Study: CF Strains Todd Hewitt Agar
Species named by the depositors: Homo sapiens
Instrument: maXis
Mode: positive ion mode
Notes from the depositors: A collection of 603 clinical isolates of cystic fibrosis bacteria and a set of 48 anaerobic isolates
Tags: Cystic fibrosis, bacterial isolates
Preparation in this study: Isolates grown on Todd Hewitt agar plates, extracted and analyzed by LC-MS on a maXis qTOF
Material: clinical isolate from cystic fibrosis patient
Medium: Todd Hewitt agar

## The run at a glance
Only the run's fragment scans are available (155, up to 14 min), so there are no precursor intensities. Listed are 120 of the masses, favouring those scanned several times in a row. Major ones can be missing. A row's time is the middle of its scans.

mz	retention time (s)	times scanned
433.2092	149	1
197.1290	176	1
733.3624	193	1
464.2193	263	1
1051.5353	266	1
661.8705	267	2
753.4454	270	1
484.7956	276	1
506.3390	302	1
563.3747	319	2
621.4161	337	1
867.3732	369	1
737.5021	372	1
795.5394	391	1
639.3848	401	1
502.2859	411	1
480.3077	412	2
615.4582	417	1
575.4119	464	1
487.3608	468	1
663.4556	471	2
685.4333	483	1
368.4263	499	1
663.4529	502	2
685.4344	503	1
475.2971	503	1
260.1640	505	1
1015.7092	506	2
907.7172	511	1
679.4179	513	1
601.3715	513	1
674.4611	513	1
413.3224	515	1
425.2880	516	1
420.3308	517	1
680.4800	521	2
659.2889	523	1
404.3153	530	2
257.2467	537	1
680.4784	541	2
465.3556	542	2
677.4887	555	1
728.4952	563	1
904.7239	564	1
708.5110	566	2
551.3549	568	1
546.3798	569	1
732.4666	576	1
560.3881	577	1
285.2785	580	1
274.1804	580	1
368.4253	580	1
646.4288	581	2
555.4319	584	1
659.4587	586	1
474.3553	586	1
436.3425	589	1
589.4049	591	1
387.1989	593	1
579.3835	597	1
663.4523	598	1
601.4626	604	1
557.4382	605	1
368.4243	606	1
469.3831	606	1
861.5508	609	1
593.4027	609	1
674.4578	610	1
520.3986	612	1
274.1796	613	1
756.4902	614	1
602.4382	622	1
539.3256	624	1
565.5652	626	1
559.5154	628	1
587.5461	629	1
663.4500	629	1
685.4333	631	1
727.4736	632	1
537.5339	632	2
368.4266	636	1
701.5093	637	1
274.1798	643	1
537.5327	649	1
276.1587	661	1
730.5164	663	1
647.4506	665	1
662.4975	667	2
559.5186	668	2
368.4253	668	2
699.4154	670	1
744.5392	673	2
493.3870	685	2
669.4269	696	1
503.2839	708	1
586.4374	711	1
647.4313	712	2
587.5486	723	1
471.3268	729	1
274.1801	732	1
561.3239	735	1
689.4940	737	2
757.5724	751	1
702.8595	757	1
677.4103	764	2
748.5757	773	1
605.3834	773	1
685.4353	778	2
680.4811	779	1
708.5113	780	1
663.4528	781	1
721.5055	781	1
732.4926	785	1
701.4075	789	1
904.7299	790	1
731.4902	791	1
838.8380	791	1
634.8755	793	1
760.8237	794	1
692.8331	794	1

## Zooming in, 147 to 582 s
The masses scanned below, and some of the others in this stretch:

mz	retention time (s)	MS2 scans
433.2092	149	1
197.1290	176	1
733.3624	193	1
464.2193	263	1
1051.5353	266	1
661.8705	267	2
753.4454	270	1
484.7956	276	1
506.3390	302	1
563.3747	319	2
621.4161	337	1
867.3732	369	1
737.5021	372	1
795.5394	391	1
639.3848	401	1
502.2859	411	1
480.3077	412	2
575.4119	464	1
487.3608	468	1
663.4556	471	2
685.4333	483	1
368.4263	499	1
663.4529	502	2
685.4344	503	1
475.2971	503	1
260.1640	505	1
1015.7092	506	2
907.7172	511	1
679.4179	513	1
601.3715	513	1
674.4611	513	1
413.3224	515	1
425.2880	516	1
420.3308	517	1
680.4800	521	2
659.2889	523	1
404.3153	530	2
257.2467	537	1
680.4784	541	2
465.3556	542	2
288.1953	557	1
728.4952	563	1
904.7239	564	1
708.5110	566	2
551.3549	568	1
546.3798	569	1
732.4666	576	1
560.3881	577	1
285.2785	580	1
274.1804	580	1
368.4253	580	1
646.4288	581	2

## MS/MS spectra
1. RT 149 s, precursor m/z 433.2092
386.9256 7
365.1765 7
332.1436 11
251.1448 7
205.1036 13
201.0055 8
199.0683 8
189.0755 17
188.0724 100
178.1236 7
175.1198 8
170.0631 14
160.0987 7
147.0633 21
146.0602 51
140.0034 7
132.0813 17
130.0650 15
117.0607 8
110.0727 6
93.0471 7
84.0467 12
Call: Fragments: 146.0602 C9H8NO+, 132.0813 C9H10N+, 130.0650 C9H8N+. Tentative composition C21H29N4O6+.

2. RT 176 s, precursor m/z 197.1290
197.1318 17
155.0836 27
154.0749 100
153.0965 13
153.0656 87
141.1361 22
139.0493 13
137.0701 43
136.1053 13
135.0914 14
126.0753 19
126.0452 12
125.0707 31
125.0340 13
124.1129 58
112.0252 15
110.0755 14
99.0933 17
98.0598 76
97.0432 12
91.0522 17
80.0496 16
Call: Assigned ions: 153.0656 C7H9N2O2+, 137.0701 C7H9N2O+, 125.0707 C6H9N2O+, 124.1129 C8H14N+, 98.0598 C5H8NO+, 80.0496 C5H6N+. Likely formula C10H16N2O2 ([M+H]+, ion C10H17N2O2+). Confidence 0.81.

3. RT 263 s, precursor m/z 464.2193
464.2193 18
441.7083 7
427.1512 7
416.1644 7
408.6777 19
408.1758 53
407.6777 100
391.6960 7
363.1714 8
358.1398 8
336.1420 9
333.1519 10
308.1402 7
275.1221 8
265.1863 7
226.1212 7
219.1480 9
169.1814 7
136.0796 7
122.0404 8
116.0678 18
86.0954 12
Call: Fragments with one fitting formula: 86.0954 C5H12N+.

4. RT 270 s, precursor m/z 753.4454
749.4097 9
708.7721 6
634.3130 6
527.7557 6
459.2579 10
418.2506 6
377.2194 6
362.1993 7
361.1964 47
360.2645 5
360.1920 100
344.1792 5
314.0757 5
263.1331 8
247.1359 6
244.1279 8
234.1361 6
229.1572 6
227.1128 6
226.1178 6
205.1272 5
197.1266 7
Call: Tentative composition C35H61N8O10+. This spectrum alone may not be enough to confirm it. Confidence 0.58.

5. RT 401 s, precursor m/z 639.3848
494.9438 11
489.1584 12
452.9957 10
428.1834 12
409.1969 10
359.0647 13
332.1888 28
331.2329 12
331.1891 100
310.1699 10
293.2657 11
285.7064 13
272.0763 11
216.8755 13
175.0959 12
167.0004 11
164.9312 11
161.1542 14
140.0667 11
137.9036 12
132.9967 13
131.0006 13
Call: Tentative composition C36H56NaO8+. A better scan would help confirm this. Much of the strong signal is not assigned to this ion.

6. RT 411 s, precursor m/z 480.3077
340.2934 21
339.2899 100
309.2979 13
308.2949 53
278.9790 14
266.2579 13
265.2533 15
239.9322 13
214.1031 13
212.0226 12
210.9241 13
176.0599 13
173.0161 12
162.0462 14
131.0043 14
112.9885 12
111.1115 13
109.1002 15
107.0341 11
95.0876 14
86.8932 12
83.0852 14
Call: Assigned product ions: 339.2899 C21H39O3+, 308.2949 C20H38NO+, 265.2533 C18H33O+. Lipid: LPE 18:1 (C23H46NO7P, [M+H]+).

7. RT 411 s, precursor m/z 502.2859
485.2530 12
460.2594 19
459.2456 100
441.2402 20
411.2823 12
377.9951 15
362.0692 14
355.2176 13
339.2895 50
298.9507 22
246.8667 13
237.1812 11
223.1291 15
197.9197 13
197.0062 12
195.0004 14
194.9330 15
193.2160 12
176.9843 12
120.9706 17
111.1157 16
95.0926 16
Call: Elutes with scan 6, and together they fit one molecule, C23H46NO7P, as [M+H]+ there and [M+Na]+ here. The ion is then C23H46NNaO7P+.

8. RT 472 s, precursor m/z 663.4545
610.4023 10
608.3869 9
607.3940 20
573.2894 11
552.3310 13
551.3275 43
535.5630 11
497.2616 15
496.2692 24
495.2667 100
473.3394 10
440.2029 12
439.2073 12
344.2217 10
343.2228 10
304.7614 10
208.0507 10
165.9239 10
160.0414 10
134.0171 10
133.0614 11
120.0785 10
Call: Precursor loses C4H8 to 607.3940. Assigned product ions: 607.3940 C38H56O4P+, 551.3275 C34H48O4P+, 495.2667 C30H40O4P+. Likely formula C42H63O4P ([M+H]+, ion C42H64O4P+). Confidence 0.81. Likely class: Organic phosphoric acids and derivatives.
Candidates for C42H63O4P [M+H]+, with the chance of each:
Tris(2,4-di-tert-butylphenyl)phosphate, CC(C)(C)c1ccc(OP(=O)(Oc2ccc(C(C)(C)C)cc2C(C)(C)C)Oc2ccc(C(C)(C)C)cc2C(C)(C)C)c(C(C)(C)C)c1, p=43%
tris(2,6-ditert-butylphenyl) phosphate, CC(C)(C)c1cccc(C(C)(C)C)c1OP(=O)(Oc1c(C(C)(C)C)cccc1C(C)(C)C)Oc1c(C(C)(C)C)cccc1C(C)(C)C, p=6%
none of these, p=51%

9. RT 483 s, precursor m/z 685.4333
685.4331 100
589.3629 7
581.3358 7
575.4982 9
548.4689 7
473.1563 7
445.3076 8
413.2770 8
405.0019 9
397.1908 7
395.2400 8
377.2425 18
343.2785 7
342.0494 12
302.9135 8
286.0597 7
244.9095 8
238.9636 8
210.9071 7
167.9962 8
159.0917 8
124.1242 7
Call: Composition C42H63NaO4P+; not identified further. This ion alone may not settle the call.

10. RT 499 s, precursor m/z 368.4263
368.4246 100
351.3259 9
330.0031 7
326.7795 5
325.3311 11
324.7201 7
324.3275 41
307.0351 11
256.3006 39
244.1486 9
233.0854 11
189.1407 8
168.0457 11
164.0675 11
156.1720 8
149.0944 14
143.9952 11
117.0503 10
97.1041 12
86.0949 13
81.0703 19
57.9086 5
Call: Assigned ions: 256.3006 C17H38N+, 86.0949 C5H12N+. Tentative composition C25H54N+.

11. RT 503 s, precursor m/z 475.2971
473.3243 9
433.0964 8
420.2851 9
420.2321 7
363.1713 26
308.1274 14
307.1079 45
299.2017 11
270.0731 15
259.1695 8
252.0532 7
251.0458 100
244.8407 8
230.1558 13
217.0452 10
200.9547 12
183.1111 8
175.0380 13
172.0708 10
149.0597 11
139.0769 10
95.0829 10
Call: Fragment formulas: 307.1079 C16H20O4P+, 251.0458 C12H12O4P+. Tentative composition C28H44O4P+. Confidence 0.83. Likely class: Organic phosphoric acids and derivatives.
Candidates for C28H43O4P [M+H]+, with the chance of each:
CC(C)(C)CC(C)(C)c1ccc(OP(=O)(O)Oc2ccc(C(C)(C)CC(C)(C)C)cc2)cc1, p=29%
bis(4-tert-butylphenyl) 2-ethylhexyl phosphate, CCCCC(CC)COP(=O)(Oc1ccc(C(C)(C)C)cc1)Oc1ccc(C(C)(C)C)cc1, p=15%
bis(2,4-ditert-butylphenyl) hydrogen phosphate, CC(C)(C)c1ccc(OP(=O)(O)Oc2ccc(C(C)(C)C)cc2C(C)(C)C)c(C(C)(C)C)c1, p=9%
bis(4-octylphenyl) hydrogen phosphate, CCCCCCCCc1ccc(OP(=O)(O)Oc2ccc(CCCCCCCC)cc2)cc1, p=6%
none of these, p=41%

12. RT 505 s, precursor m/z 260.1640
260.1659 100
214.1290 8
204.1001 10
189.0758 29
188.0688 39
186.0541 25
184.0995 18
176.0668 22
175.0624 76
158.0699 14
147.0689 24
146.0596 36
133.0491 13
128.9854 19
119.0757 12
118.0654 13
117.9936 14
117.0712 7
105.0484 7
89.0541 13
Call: Precursor loses C4H8 to 204.1001. Assigned product ions: 204.1001 C12H14NO2+, 188.0688 C11H10NO2+, 146.0596 C9H8NO+, 118.0654 C8H8N+. Tentatively 2-heptyl-3-hydroxy-4(1H)-Quinolone, CCCCCCCc1nc2ccccc2c(O)c1O or a related isomer (C16H21NO2, [M+H]+).

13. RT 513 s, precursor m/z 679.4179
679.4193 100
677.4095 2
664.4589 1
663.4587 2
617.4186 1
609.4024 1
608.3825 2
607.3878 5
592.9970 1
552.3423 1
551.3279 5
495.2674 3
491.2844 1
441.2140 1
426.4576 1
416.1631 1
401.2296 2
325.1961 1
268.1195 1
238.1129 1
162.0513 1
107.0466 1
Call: Tentative composition C39H60NaO8+. This ion alone may not settle the call.

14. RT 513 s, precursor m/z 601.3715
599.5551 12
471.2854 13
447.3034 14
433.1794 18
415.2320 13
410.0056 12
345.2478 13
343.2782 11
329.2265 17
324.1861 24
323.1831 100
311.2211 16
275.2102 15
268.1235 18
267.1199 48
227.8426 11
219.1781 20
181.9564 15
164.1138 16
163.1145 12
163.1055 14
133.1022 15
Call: Tentative composition C35H53O8+. A better scan would help confirm this.

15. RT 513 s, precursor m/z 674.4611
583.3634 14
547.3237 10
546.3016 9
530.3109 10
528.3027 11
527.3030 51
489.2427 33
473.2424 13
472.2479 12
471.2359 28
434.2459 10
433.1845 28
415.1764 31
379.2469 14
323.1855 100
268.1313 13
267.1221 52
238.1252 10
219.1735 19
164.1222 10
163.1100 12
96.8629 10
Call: Tentative composition C39H64NO8+. This ion alone may not settle the call. Confidence 0.71.

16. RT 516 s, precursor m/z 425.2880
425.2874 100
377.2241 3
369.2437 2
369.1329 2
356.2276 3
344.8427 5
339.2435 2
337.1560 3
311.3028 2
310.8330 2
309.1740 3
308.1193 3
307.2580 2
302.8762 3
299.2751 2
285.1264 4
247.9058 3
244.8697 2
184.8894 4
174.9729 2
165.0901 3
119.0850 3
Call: Tentative composition C22H42NaO6+. A better scan would help confirm this.

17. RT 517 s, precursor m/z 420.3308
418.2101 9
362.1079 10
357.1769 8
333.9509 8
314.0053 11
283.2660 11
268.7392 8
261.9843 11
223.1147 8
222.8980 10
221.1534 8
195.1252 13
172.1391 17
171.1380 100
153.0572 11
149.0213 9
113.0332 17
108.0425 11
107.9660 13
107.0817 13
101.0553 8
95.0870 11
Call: Tentative composition C22H46NO6+. A better scan would help confirm this.

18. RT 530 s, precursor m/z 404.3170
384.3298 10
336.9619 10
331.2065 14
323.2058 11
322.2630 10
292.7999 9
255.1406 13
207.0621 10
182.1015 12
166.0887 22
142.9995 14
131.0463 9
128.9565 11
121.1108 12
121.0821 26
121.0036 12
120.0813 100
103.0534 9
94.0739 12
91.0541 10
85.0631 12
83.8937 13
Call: Fragment formulas: 120.0813 C8H10N+, 103.0534 C8H7+, 91.0541 C7H7+. Tentatively Phe-C16:0, CCCCCCCCCCCCCCCC(=O)NC(Cc1ccccc1)C(=O)O or a related isomer (C25H41NO3, [M+H]+). Much of the strong signal is not assigned to this ion.

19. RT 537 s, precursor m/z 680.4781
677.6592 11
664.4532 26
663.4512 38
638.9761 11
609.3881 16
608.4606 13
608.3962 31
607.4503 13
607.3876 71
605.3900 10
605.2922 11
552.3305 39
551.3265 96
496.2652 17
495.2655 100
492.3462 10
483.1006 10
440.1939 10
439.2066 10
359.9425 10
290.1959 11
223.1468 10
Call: Precursor loses NH3 to 663.4512. Peaks explained: 663.4512 C42H64O4P+, 607.3876 C38H56O4P+, 551.3265 C34H48O4P+, 495.2655 C30H40O4P+. Likely Tris(2,4-di-tert-butylphenyl)phosphate, CC(C)(C)c1ccc(OP(=O)(Oc2ccc(C(C)(C)C)cc2C(C)(C)C)Oc2ccc(C(C)(C)C)cc2C(C)(C)C)c(C(C)(C)C)c1 or a close isomer (C42H63O4P, [M+NH4]+). Confidence 0.81. Likely class: Organic phosphoric acids and derivatives.
Candidates for C42H63O4P [M+NH4]+, with the chance of each:
Tris(2,4-di-tert-butylphenyl)phosphate, CC(C)(C)c1ccc(OP(=O)(Oc2ccc(C(C)(C)C)cc2C(C)(C)C)Oc2ccc(C(C)(C)C)cc2C(C)(C)C)c(C(C)(C)C)c1, p=41%
none of these, p=59%

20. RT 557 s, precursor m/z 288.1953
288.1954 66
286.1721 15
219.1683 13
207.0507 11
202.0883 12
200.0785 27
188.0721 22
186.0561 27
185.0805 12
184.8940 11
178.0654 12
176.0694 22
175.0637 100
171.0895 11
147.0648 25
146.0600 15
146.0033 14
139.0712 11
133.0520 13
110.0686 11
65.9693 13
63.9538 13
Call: Composition C18H26NO2+; not identified further.

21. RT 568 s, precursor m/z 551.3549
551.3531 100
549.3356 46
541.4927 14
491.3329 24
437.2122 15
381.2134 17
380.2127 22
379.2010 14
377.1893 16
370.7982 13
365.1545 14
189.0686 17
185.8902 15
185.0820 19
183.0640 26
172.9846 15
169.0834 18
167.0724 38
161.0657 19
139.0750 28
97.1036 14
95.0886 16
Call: Precursor loses C2H4O2 to 491.3329. Tentative composition C29H52NaO8+. A better scan would help confirm this.

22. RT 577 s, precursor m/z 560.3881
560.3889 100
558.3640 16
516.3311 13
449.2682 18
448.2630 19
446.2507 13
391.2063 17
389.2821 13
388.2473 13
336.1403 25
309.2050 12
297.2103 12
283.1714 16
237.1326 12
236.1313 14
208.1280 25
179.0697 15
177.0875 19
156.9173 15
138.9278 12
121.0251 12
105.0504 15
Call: Tentative composition C31H55NNaO6+. A better scan would help confirm this.

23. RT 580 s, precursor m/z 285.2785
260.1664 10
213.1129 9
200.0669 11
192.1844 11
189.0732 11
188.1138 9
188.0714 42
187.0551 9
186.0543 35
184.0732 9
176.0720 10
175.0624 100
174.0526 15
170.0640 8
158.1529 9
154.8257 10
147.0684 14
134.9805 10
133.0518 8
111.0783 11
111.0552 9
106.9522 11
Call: Tentative composition C18H37O2+. Much of the strong signal is not assigned to this ion.

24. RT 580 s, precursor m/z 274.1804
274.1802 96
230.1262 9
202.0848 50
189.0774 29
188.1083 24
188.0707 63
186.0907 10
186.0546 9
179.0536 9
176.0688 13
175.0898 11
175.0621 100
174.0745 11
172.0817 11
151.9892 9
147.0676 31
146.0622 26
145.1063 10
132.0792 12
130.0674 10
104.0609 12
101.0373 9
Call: Fragment formulas: 202.0848 C12H12NO2+, 188.0707 C11H10NO2+, 186.0907 C12H12NO+, 176.0688 C10H10NO2+, 132.0792 C9H10N+, 101.0373 C8H5+. Likely formula C17H23NO2 ([M+H]+, ion C17H24NO2+). Confidence 0.92. Likely class: Quinolines and derivatives.
Candidates for C17H23NO2 [M+H]+, with the chance of each:
3-hydroxy-2-octyl-1H-quinolin-4-one, CCCCCCCCc1nc2ccccc2c(O)c1O (in silico), p=10%
CCCCCCCc1[nH]c2ccccc2c(=O)c1OC (in silico), p=3%
none of these, p=87%

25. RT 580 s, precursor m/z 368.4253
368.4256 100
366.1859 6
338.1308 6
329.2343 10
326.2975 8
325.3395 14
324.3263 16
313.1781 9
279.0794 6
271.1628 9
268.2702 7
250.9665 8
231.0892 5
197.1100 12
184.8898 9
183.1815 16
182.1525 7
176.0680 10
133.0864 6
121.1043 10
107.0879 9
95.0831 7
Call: Tentative composition C25H54N+. A better scan would help confirm this.

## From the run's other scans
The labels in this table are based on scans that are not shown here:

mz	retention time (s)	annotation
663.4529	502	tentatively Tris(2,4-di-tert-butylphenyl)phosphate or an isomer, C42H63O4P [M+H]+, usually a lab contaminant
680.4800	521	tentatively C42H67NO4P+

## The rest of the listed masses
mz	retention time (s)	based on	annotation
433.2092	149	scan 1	tentatively C21H29N4O6+
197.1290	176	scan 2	probably C10H16N2O2 [M+H]+
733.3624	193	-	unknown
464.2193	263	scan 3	unknown
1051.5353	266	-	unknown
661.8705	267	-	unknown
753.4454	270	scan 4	tentatively C35H61N8O10+
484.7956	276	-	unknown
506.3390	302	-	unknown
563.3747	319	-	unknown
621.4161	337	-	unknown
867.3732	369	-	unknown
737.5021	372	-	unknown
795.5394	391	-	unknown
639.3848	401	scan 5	tentatively C36H56NaO8+ (the spectrum may be mixed)
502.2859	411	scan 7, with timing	probably [M+Na]+ of the molecule that gives 480.3077 (LPE 18:1)
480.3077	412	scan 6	LPE 18:1, C23H46NO7P [M+H]+
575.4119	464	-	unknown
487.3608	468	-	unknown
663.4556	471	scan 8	probably C42H63O4P [M+H]+
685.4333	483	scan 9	probably C42H63NaO4P+
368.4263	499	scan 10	tentatively C25H54N+
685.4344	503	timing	probably [M+Na]+ of the molecule that gives 663.4529 (tentatively Tris(2,4-di-tert-butylphenyl)phosphate or an isomer), usually a lab contaminant
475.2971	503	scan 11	tentatively C28H44O4P+
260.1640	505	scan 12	tentatively 2-heptyl-3-hydroxy-4(1H)-Quinolone or an isomer, C16H21NO2 [M+H]+
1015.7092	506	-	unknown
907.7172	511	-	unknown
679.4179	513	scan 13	tentatively C39H60NaO8+
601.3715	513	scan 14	tentatively C35H53O8+
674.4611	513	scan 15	tentatively C39H64NO8+
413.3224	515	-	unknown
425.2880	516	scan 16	tentatively C22H42NaO6+
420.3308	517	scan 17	tentatively C22H46NO6+
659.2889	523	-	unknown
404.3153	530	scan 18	tentatively Phe-C16:0 or an isomer, C25H41NO3 [M+H]+ (the spectrum may be mixed)
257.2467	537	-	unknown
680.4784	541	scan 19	likely Tris(2,4-di-tert-butylphenyl)phosphate or an isomer, C42H63O4P [M+NH4]+, usually a lab contaminant
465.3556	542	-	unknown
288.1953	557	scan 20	probably C18H26NO2+
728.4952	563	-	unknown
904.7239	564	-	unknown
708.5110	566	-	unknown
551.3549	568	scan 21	tentatively C29H52NaO8+
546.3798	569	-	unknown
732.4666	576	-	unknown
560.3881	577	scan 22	tentatively C31H55NNaO6+
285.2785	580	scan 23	tentatively C18H37O2+ (the spectrum may be mixed)
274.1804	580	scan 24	probably C17H23NO2 [M+H]+
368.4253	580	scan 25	tentatively C25H54N+
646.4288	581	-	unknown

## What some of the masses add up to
- At 412 s, 2 masses probably come from one molecule, LPE 18:1 (C23H46NO7P): 480.3077 [M+H]+ and 502.2859 [M+Na]+.
- At 502 s, 2 masses probably come from one molecule, tentatively Tris(2,4-di-tert-butylphenyl)phosphate or an isomer (C42H63O4P), usually a lab contaminant: 663.4529 [M+H]+ and 685.4344 [M+Na]+.